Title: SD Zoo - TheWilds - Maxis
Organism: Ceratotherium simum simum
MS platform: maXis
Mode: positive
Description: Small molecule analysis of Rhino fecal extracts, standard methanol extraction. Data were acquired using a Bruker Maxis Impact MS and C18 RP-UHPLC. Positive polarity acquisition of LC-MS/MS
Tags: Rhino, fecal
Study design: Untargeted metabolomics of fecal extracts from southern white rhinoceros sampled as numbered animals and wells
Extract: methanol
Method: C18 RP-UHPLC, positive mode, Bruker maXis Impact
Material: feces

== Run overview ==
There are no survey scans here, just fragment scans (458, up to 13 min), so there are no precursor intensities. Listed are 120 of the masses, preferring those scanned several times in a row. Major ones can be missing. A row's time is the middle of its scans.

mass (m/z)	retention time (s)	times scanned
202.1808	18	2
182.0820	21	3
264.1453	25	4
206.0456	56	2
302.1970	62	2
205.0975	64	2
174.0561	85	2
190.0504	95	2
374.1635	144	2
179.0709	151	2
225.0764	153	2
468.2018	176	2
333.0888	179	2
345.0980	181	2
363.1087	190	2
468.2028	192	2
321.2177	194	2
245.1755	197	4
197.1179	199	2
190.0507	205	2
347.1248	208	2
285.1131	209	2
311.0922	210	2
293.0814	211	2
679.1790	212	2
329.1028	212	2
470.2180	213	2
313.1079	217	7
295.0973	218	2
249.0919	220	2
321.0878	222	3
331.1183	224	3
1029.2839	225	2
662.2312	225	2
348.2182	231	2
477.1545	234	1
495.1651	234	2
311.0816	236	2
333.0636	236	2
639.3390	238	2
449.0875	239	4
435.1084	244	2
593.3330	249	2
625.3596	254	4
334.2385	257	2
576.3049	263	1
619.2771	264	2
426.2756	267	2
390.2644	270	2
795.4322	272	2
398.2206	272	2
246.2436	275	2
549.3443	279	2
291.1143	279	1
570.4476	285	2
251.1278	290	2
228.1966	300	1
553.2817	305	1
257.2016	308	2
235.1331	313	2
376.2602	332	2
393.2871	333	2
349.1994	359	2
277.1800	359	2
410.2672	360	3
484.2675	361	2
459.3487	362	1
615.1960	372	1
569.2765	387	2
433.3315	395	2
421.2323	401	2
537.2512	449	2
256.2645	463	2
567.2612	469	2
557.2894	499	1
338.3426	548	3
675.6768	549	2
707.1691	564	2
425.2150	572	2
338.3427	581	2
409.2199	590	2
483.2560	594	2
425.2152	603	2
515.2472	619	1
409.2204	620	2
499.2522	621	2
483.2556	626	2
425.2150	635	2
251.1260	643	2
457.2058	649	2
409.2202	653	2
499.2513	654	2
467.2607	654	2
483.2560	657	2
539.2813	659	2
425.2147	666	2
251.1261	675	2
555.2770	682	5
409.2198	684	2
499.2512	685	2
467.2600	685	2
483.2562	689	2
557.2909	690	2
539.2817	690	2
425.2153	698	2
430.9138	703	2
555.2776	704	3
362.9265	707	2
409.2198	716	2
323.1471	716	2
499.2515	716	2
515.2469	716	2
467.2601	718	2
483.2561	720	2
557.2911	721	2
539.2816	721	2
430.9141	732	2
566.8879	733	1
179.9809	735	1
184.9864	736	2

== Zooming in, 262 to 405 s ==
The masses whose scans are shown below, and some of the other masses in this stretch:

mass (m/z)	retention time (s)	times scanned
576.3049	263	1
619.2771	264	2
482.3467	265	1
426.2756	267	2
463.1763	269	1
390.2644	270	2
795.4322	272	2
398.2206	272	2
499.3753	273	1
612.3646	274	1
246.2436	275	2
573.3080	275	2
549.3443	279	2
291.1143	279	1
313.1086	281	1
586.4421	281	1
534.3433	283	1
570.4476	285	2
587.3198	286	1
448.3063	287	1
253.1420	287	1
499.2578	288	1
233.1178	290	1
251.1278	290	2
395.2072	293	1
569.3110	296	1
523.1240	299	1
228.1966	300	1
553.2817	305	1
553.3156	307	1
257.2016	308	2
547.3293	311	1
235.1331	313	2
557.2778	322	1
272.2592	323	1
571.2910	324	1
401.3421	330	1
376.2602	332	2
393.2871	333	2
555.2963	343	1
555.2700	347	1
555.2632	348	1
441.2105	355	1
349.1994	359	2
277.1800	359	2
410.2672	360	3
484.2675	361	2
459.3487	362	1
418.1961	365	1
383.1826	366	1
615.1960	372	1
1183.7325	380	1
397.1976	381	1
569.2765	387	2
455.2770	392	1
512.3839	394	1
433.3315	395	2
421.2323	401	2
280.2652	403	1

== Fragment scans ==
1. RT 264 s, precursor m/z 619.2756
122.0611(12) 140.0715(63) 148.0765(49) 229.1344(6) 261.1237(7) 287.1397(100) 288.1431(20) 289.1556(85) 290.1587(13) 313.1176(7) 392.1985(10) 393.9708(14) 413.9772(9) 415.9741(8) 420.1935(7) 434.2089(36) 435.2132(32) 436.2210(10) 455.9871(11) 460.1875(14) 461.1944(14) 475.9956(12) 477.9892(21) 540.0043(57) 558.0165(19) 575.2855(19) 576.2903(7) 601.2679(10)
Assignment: Likely formula C33H38N4O8 ([M+H]+, ion C33H39N4O8+). (p = 0.92). Class: Tetrapyrroles and derivatives.
Chance of each structure for C33H38N4O8 [M+H]+: C=CC1=C(C)C(Cc2[nH]c(C3c4[nH]c(CC5NC(=O)C(C)=C5CCO)c(C)c4C(=O)C3C(=O)O)c(CCC(=O)O)c2C)NC1=O (in silico), p=0.20; something else, p=0.80
Peak assignments: m/z 122.0611 C7H8NO+; m/z 140.0715 C7H10NO2+; m/z 148.0765 C9H10NO+; m/z 229.1344 C14H17N2O+; m/z 261.1237 C14H17N2O3+; m/z 287.1397 C16H19N2O3+; m/z 289.1556 C16H21N2O3+; m/z 392.1985 C23H26N3O3+; m/z 420.1935 C24H26N3O4+; m/z 434.2089 C25H28N3O4+; m/z 460.1875 C26H26N3O5+; m/z 575.2855 C32H39N4O6+ (CO2 lost); m/z 601.2679 C33H37N4O7+ (H2O lost)

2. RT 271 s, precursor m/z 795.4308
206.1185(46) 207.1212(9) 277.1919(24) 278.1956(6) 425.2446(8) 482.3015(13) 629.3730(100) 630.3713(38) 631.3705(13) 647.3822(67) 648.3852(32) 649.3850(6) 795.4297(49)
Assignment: [M+H]+ of C46H58N4O8; best candidate, uncertain: O=C(CCc1ccc(O)cc1)NCCCN(CCCCN(CCCNC(=O)CCc1ccc(O)cc1)C(=O)CCc1ccc(O)cc1)C(=O)CCc1ccc(O)cc1. (p = 0.54).
Chance of each structure for C46H58N4O8 [M+H]+: O=C(CCc1ccc(O)cc1)NCCCN(CCCCN(CCCNC(=O)CCc1ccc(O)cc1)C(=O)CCc1ccc(O)cc1)C(=O)CCc1ccc(O)cc1, p=0.54; something else, p=0.46
Peak assignments: m/z 206.1185 C12H16NO2+; m/z 277.1919 C16H25N2O2+; m/z 630.3713 C41H48N3O3+; m/z 795.4297 C46H59N4O8+ (precursor)

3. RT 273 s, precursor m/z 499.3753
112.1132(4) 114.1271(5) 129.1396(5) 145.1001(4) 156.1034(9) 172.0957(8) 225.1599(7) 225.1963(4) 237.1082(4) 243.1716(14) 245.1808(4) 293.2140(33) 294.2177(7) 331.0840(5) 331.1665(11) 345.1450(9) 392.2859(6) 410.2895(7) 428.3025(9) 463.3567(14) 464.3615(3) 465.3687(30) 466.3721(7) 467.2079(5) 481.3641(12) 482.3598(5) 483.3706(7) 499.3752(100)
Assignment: Best ion formula, uncertain: C27H51N2O6+. (p = 0.76).
Peak assignments: m/z 112.1132 C7H14N+; m/z 114.1271 C7H16N+; m/z 129.1396 C7H17N2+; m/z 156.1034 C8H14NO2+; m/z 225.1599 C12H21N2O2+; m/z 225.1963 C13H25N2O+; m/z 243.1716 C12H23N2O3+; m/z 293.2140 C18H29O3+; m/z 410.2895 C23H40NO5+ (C4H11NO lost); m/z 428.3025 C23H42NO6+ (C4H9N lost); m/z 463.3567 C27H47N2O4+ (2 H2O lost); m/z 481.3641 C27H49N2O5+ (H2O lost); m/z 499.3752 C27H51N2O6+ (precursor)

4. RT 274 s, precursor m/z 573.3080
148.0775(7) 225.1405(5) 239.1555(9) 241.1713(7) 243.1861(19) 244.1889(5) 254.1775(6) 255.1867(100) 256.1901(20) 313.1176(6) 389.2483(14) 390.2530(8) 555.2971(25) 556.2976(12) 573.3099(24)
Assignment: Candidate ion formulas, none certain: C33H41N4O5+ 0.17. Precursor loses H2O to 555.2971.

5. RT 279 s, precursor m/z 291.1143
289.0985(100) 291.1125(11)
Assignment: Best ion formula, uncertain: C18H15N2O2+.

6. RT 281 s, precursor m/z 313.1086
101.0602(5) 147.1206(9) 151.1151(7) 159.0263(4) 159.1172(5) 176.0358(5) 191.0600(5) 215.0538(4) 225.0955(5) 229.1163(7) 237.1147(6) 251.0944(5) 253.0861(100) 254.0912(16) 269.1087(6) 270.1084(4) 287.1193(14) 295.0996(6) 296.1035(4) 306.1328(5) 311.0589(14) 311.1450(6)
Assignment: Likely formula C18H16O5 ([M+H]+, ion C18H17O5+). (p = 0.70).
Peak assignments: m/z 101.0602 C5H9O2+; m/z 253.0861 C16H13O3+ (C2H4O2 lost); m/z 295.0996 C18H15O4+ (H2O lost)

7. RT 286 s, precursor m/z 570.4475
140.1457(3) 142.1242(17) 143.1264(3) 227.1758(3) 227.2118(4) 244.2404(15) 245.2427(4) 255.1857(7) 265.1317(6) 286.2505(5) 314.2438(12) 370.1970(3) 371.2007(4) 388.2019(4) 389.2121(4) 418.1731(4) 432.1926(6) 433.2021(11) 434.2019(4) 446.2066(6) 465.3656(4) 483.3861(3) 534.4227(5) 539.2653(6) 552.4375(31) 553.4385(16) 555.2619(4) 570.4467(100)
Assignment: Best ion formula, uncertain: C31H60N3O6+. (p = 0.53).
Peak assignments: m/z 140.1457 C9H18N+; m/z 142.1242 C8H16NO+; m/z 227.1758 C12H23N2O2+; m/z 227.2118 C13H27N2O+; m/z 244.2404 C13H30N3O+; m/z 255.1857 C17H23N2+; m/z 286.2505 C15H32N3O2+; m/z 314.2438 C16H32N3O3+; m/z 552.4375 C31H58N3O5+ (H2O lost); m/z 570.4467 C31H60N3O6+ (precursor)

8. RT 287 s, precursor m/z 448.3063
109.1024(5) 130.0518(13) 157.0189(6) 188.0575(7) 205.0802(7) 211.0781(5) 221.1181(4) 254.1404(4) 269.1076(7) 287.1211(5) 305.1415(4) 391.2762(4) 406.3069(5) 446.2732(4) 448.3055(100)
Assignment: Best ion formula, uncertain: C26H42NO5+. (p = 0.61).
Chance of each structure for C26H41NO5 [M+H]+: CC(=O)C1CCC2C3CCC4CC(OC(=O)CCC(N)C(=O)O)CCC4(C)C3CCC12C, p=0.13; something else, p=0.87
Peak assignments: m/z 109.1024 C8H13+; m/z 130.0518 C5H8NO3+; m/z 188.0575 C7H10NO5+; m/z 211.0781 C14H11O2+; m/z 221.1181 C13H17O3+; m/z 254.1404 C13H20NO4+; m/z 305.1415 C17H21O5+; m/z 448.3055 C26H42NO5+ (precursor)

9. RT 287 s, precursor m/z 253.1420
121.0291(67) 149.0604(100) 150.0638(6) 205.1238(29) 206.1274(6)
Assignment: Composition C12H22NaO4+; not identified further. Another ion of the same compound would help confirm this.

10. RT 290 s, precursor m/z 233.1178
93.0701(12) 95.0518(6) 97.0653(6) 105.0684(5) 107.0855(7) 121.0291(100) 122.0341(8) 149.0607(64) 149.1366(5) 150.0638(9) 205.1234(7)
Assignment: Composition C14H17O3+; not identified further. A better scan would help confirm this. (p = 0.96).
Peak assignments: m/z 93.0701 C7H9+; m/z 97.0653 C6H9O+; m/z 107.0855 C8H11+; m/z 121.0291 C7H5O2+; m/z 149.0607 C9H9O2+ (C5H8O lost); m/z 205.1234 C13H17O2+ (CO lost)

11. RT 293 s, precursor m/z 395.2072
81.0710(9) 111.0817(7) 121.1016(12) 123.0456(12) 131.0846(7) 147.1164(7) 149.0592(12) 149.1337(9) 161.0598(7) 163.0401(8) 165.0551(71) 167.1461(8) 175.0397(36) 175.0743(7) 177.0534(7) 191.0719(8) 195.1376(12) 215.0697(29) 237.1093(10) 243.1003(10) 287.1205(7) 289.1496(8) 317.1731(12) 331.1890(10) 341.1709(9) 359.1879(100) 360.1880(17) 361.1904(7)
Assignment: Likely formula C21H30O7 ([M+H]+, ion C21H31O7+). (p = 0.81).
Peak assignments: m/z 81.0710 C6H9+; m/z 111.0817 C7H11O+; m/z 121.1016 C9H13+; m/z 147.1164 C11H15+; m/z 149.0592 C9H9O2+; m/z 149.1337 C11H17+; m/z 161.0598 C10H9O2+; m/z 163.0401 C9H7O3+; m/z 165.0551 C9H9O3+; m/z 175.0397 C10H7O3+; m/z 191.0719 C11H11O3+; m/z 195.1376 C12H19O2+; m/z 215.0697 C13H11O3+; m/z 359.1879 C21H27O5+ (2 H2O lost)

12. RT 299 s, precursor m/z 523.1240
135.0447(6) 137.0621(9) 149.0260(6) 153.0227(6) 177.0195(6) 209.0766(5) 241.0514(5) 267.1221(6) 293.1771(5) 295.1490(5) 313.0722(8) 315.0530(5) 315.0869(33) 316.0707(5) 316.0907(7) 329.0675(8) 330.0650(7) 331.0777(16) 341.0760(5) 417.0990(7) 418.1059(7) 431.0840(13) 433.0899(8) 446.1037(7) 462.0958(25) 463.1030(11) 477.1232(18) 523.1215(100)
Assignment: Likely formula C27H22O11 ([M+H]+, ion C27H23O11+). (p = 0.89).
Peak assignments: m/z 135.0447 C8H7O2+; m/z 177.0195 C9H5O4+; m/z 241.0514 C14H9O4+; m/z 295.1490 C23H19+; m/z 313.0722 C17H13O6+; m/z 315.0530 C16H11O7+; m/z 315.0869 C17H15O6+; m/z 329.0675 C17H13O7+; m/z 417.0990 C24H17O7+; m/z 463.1030 C25H19O9+ (C2H4O2 lost); m/z 477.1232 C26H21O9+ (CH2O2 lost); m/z 523.1215 C27H23O11+ (precursor)

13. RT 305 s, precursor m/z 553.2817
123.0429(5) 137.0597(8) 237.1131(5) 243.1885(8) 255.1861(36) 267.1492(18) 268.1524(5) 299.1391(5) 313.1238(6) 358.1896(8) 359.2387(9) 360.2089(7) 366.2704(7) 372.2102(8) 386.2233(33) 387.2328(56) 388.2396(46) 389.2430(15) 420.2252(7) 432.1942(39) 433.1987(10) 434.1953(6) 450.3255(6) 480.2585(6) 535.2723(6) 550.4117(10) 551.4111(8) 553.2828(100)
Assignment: Candidate ion formulas, none certain: C33H37N4O4+ 0.11. Precursor loses H2O to 535.2723.

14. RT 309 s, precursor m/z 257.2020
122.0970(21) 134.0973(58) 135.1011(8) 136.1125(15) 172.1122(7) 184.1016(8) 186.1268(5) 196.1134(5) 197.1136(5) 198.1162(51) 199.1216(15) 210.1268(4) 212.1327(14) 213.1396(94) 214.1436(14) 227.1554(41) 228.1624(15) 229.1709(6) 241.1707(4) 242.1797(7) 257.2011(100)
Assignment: Tentatively CCC1=C(C)C(=Cc2[nH]c(C)c(CC)c2C)N=C1C or a related isomer (C17H24N2, [M+H]+). (p = 0.52).
Chance of each structure for C17H24N2 [M+H]+: CCC1=C(C)C(=Cc2[nH]c(C)c(CC)c2C)N=C1C, p=0.31; CCC1=C(C)C(C)=NC1=Cc1[nH]c(C)c(CC)c1C, p=0.14; CCC1=C(CC)C(=Cc2[nH]cc(CC)c2CC)N=C1, p=0.06; CCC1=C(C)C(C)=NC1=Cc1[nH]c(C)c(C)c1CC, p=0.04; something else, p=0.45
Peak assignments: m/z 122.0970 C8H12N+; m/z 134.0973 C9H12N+; m/z 136.1125 C9H14N+; m/z 172.1122 C12H14N+ (C5H11N lost); m/z 213.1396 C14H17N2+ (C3H8 lost); m/z 227.1554 C15H19N2+ (C2H6 lost); m/z 229.1709 C15H21N2+ (C2H4 lost); m/z 241.1707 C16H21N2+ (CH4 lost); m/z 257.2011 C17H25N2+ (precursor)

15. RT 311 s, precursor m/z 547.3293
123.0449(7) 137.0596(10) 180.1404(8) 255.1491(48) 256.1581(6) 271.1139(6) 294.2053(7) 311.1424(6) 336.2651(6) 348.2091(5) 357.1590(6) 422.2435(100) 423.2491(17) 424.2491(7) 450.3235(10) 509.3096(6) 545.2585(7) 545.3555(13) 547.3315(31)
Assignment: Likely formula C32H42N4O4 ([M+H]+, ion C32H43N4O4+). (p = 0.76). Class: Tetrapyrroles and derivatives.
Peak assignments: m/z 137.0596 C8H9O2+; m/z 180.1404 C11H18NO+; m/z 271.1139 C20H15O+; m/z 294.2053 C17H28NO3+; m/z 336.2651 C19H34N3O2+; m/z 348.2091 C22H26N3O+; m/z 422.2435 C25H32N3O3+; m/z 547.3315 C32H43N4O4+ (precursor)

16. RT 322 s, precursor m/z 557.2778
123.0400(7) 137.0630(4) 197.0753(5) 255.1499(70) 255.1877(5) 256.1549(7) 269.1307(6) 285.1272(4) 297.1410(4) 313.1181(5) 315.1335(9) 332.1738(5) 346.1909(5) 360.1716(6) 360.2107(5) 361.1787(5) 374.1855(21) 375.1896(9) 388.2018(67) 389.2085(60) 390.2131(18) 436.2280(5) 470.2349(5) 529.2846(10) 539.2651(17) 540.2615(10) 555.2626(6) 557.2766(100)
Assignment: Candidate ion formulas, none certain: C32H37N4O5+ 0.10. Precursor loses CO to 529.2846.

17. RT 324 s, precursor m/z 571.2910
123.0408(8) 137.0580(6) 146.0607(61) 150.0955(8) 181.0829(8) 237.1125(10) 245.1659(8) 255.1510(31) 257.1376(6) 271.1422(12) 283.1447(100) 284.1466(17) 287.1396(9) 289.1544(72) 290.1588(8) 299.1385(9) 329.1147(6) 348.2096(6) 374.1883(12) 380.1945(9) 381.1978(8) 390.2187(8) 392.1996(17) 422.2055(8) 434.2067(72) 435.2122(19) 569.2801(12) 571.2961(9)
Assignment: Best ion formula, uncertain: C33H39N4O5+. (p = 0.74).
Peak assignments: m/z 137.0580 C3H9N2O4+; m/z 146.0607 C9H8NO+; m/z 181.0829 C5H13N2O5+; m/z 245.1659 C15H21N2O+; m/z 255.1510 C16H19N2O+; m/z 271.1422 C11H19N4O4+; m/z 283.1447 C17H19N2O2+; m/z 287.1396 C16H19N2O3+; m/z 329.1147 C17H17N2O5+; m/z 348.2096 C22H26N3O+; m/z 374.1883 C23H24N3O2+; m/z 390.2187 C24H28N3O2+; m/z 434.2067 C25H28N3O4+; m/z 571.2961 C33H39N4O5+ (precursor)

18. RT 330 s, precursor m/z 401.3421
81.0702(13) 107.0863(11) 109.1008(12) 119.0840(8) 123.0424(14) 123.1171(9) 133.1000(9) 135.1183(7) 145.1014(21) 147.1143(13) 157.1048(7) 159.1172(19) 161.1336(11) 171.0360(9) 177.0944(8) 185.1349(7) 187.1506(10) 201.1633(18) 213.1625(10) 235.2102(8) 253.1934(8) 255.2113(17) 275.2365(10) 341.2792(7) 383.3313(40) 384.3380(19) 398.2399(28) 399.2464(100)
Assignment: Composition C27H45O2+; not identified further. (p = 0.99). Class: Steroids and steroid derivatives.
Chance of each structure: alfacalcidol, C=C1C(=CC=C2CCCC3(C)C2CCC3C(C)CCCC(C)C)CC(O)CC1O as [M+H]+, p=0.10; cholest-5-ene-3beta,7alpha,26-triol, CC(CO)CCCC(C)C1CCC2C3C(O)C=C4CC(O)CCC4(C)C3CCC12C as [M+H-H2O]+, p=0.07; CC(C)=CCC(O)C(C)C1CCC2C3CC=C4CC(O)CCC4(C)C3CCC12C as [M+H]+, p=0.06; 25-epoxycholesterol, CC(CCC1OC1(C)C)C1CCC2C3CC=C4CC(O)CCC4(C)C3CCC12C as [M+H]+, p=0.04; something else, p=0.73
Peak assignments: m/z 81.0702 C6H9+; m/z 107.0863 C8H11+; m/z 109.1008 C8H13+; m/z 123.1171 C9H15+; m/z 135.1183 C10H15+; m/z 145.1014 C11H13+; m/z 159.1172 C12H15+; m/z 161.1336 C12H17+; m/z 185.1349 C14H17+; m/z 187.1506 C14H19+; m/z 201.1633 C15H21+; m/z 255.2113 C19H27+; m/z 275.2365 C19H31O+; m/z 383.3313 C27H43O+ (H2O lost)

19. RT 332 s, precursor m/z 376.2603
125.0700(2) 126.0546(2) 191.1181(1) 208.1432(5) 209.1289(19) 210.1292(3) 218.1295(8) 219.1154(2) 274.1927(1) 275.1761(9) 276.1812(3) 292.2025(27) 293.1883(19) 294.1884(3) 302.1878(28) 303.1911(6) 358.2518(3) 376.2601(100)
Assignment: [M+H]+ of C21H33N3O3, probably CC(C)(C)C(=O)Nc1cc(NC(=O)C(C)(C)C)cc(NC(=O)C(C)(C)C)c1. (p = 0.71). Class: Benzene and substituted derivatives.
Chance of each structure for C21H33N3O3 [M+H]+: CC(C)(C)C(=O)Nc1cc(NC(=O)C(C)(C)C)cc(NC(=O)C(C)(C)C)c1, p=0.71; something else, p=0.29
Peak assignments: m/z 126.0546 C6H8NO2+; m/z 191.1181 C11H15N2O+; m/z 209.1289 C11H17N2O2+; m/z 218.1295 C12H16N3O+; m/z 219.1154 C12H15N2O2+; m/z 274.1927 C16H24N3O+; m/z 275.1761 C16H23N2O2+ (*c1cc(NC(=O)C(C)(C)C)cc(NC(=O)C(C)(C)C)c1); m/z 292.2025 C16H26N3O2+ (*Nc1cc(NC(=O)C(C)(C)C)cc(NC(=O)C(C)(C)C)c1); m/z 293.1883 C16H25N2O3+ (C5H9N lost); m/z 294.1884 C20H24NO+; m/z 302.1878 C17H24N3O2+ (C4H10O lost); m/z 358.2518 C21H32N3O2+ (H2O lost); m/z 376.2601 C21H34N3O3+ (precursor)

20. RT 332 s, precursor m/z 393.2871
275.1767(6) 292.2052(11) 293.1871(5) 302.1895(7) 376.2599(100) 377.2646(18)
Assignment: Comes out with scan 19, and together they fit one molecule, C21H33N3O3, as [M+H]+ there and [M+NH4]+ here. [M+NH4]+ of C21H33N3O3; best candidate, uncertain: CC(C)(C)C(=O)Nc1cc(NC(=O)C(C)(C)C)cc(NC(=O)C(C)(C)C)c1. (p = 0.67). Class: Benzene and substituted derivatives.
Chance of each structure for C21H33N3O3 [M+NH4]+: CC(C)(C)C(=O)Nc1cc(NC(=O)C(C)(C)C)cc(NC(=O)C(C)(C)C)c1, p=0.67; N-[3,5-bis(2-methylbutanoylamino)phenyl]-2-methylbutanamide, CCC(C)C(=O)Nc1cc(NC(=O)C(C)CC)cc(NC(=O)C(C)CC)c1, p=0.05; something else, p=0.28
Peak assignments: m/z 275.1767 C16H23N2O2+; m/z 292.2052 C16H26N3O2+; m/z 293.1871 C16H25N2O3+; m/z 376.2599 C21H34N3O3+ (NH3 lost)

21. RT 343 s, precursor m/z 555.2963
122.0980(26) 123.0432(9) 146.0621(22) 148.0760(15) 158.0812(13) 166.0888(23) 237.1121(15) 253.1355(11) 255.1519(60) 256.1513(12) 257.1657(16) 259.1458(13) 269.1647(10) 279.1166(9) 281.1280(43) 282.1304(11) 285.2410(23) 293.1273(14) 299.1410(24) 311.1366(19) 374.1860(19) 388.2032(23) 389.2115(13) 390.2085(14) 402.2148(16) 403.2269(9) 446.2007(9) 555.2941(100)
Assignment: Likely formula C33H38N4O4 ([M+H]+, ion C33H39N4O4+). (p = 0.75).
Peak assignments: m/z 122.0980 C8H12N+; m/z 146.0621 C9H8NO+; m/z 148.0760 C9H10NO+; m/z 158.0812 C7H12NO3+; m/z 253.1355 C16H17N2O+; m/z 255.1519 C16H19N2O+; m/z 257.1657 C16H21N2O+; m/z 259.1458 C15H19N2O2+; m/z 293.1273 C13H17N4O4+; m/z 299.1410 C17H19N2O3+; m/z 374.1860 C23H24N3O2+; m/z 388.2032 C24H26N3O2+; m/z 389.2115 C26H29O3+; m/z 390.2085 C25H28NO3+; m/z 403.2269 C27H31O3+; m/z 555.2941 C33H39N4O4+ (precursor)

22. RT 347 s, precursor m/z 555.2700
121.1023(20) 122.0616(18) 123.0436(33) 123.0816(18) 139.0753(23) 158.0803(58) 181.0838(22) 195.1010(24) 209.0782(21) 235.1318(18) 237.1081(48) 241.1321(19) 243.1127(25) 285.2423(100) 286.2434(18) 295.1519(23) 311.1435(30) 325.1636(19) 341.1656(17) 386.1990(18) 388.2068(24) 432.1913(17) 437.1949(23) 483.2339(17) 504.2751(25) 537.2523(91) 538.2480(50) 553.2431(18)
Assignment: Precursor loses NH3 to 538.2480. Low-mass fragments fit 121.1023 C9H13+.

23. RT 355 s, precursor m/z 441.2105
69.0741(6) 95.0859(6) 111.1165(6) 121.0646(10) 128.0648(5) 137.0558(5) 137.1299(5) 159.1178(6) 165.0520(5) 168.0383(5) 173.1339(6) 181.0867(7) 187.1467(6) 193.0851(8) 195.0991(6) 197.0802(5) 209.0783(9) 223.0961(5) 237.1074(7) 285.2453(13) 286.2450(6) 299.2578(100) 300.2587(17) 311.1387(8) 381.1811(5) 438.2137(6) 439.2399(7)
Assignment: Low-mass fragments fit 173.1339 C13H17+, 159.1178 C12H15+, 111.1165 C8H15+.

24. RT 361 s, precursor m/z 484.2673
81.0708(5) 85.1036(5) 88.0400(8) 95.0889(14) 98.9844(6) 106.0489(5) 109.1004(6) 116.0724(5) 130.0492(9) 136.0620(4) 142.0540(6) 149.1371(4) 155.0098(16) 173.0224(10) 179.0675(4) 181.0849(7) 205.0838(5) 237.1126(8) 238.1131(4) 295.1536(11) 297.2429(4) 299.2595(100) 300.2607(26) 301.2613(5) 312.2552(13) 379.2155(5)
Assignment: Tentatively the lipid LPS 15:0 (C21H42NO9P, [M+H]+). (p = 0.58).
Peak assignments: m/z 81.0708 C6H9+; m/z 88.0400 C3H6NO2+; m/z 98.9844 H4O4P+; m/z 109.1004 C8H13+; m/z 116.0724 C5H10NO2+; m/z 130.0492 C5H8NO3+; m/z 136.0620 C4H10NO4+; m/z 173.0224 C3H10O6P+; m/z 297.2429 C18H33O3+; m/z 299.2595 C18H35O3+; m/z 312.2552 C18H34NO3+; m/z 379.2155 C21H31O6+

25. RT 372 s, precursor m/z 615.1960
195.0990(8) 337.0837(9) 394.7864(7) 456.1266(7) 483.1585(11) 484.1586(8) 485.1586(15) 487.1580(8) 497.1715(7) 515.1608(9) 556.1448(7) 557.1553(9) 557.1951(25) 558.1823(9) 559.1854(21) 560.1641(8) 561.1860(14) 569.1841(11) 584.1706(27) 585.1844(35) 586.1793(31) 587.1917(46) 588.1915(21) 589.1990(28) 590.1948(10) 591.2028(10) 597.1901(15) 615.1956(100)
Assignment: Precursor loses H2O to 597.1901, HCN to 588.1915, CH2O to 585.1844, C5H8O4 to 483.1585.

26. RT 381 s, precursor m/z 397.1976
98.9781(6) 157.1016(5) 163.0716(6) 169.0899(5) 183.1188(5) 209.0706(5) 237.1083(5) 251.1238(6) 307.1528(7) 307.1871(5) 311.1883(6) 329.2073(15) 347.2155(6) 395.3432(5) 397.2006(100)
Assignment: Best ion formula, uncertain: C22H30NaO5+. A better scan would help confirm this.

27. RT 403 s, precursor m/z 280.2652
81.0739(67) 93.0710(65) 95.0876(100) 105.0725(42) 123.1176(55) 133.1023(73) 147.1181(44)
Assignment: Composition C18H34NO+; not identified further. (p = 0.99).
Peak assignments: m/z 93.0710 C7H9+; m/z 95.0876 C7H11+; m/z 123.1176 C9H15+; m/z 133.1023 C10H13+; m/z 147.1181 C11H15+

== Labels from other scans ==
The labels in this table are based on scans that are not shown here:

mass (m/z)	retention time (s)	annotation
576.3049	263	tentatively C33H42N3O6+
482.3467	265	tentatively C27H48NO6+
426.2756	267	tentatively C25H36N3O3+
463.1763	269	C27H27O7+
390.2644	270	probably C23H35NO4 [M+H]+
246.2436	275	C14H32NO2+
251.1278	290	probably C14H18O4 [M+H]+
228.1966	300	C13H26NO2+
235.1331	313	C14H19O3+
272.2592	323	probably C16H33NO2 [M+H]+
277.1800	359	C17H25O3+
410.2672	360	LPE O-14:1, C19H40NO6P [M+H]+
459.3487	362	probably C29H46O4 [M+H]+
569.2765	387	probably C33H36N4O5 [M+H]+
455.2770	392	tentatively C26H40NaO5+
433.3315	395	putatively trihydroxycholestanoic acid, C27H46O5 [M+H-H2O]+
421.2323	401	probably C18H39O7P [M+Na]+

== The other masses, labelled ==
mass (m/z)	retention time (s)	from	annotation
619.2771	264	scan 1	probably C33H38N4O8 [M+H]+
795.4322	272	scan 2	tentatively O=C(CCc1ccc(O)cc1)NCCCN(CCCCN(CCCNC(=O)CCc1ccc(O)cc1)C(=O)CCc1ccc(O)cc1)C(=O)CCc1ccc(O)cc1, C46H58N4O8 [M+H]+
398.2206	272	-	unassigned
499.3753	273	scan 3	tentatively C27H51N2O6+
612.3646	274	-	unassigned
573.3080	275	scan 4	unassigned
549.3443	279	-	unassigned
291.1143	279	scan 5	tentatively C18H15N2O2+
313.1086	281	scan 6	probably C18H16O5 [M+H]+
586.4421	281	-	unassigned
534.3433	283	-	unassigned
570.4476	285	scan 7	tentatively C31H60N3O6+
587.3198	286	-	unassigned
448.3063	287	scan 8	tentatively C26H42NO5+
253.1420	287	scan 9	probably C12H22NaO4+
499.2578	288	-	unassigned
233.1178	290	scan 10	probably C14H17O3+
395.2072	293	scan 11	probably C21H30O7 [M+H]+
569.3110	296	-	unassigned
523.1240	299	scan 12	probably C27H22O11 [M+H]+
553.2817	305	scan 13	unassigned
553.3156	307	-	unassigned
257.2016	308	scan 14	tentatively CCC1=C(C)C(=Cc2[nH]c(C)c(CC)c2C)N=C1C or an isomer, C17H24N2 [M+H]+
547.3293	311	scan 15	probably C32H42N4O4 [M+H]+
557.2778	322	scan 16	unassigned
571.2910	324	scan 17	tentatively C33H39N4O5+
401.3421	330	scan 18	C27H45O2+
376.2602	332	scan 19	likely CC(C)(C)C(=O)Nc1cc(NC(=O)C(C)(C)C)cc(NC(=O)C(C)(C)C)c1, C21H33N3O3 [M+H]+, usually a lab contaminant
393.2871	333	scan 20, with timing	probably [M+NH4]+ of the molecule that gives 376.2602 (C21H33N3O3), usually a lab contaminant
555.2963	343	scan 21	probably C33H38N4O4 [M+H]+
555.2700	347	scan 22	unassigned
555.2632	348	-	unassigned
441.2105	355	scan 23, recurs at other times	unassigned (perhaps background, or a peak's tail)
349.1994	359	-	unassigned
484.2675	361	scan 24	tentatively LPS 15:0, C21H42NO9P [M+H]+
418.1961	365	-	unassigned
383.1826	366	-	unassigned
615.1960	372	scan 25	unassigned
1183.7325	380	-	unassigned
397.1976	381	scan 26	tentatively C22H30NaO5+
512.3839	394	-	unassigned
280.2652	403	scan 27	C18H34NO+

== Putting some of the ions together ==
- At 332 s, 2 masses probably come from one molecule, likely CC(C)(C)C(=O)Nc1cc(NC(=O)C(C)(C)C)cc(NC(=O)C(C)(C)C)c1 (C21H33N3O3), usually a lab contaminant: 376.2602 [M+H]+ and 393.2871 [M+NH4]+.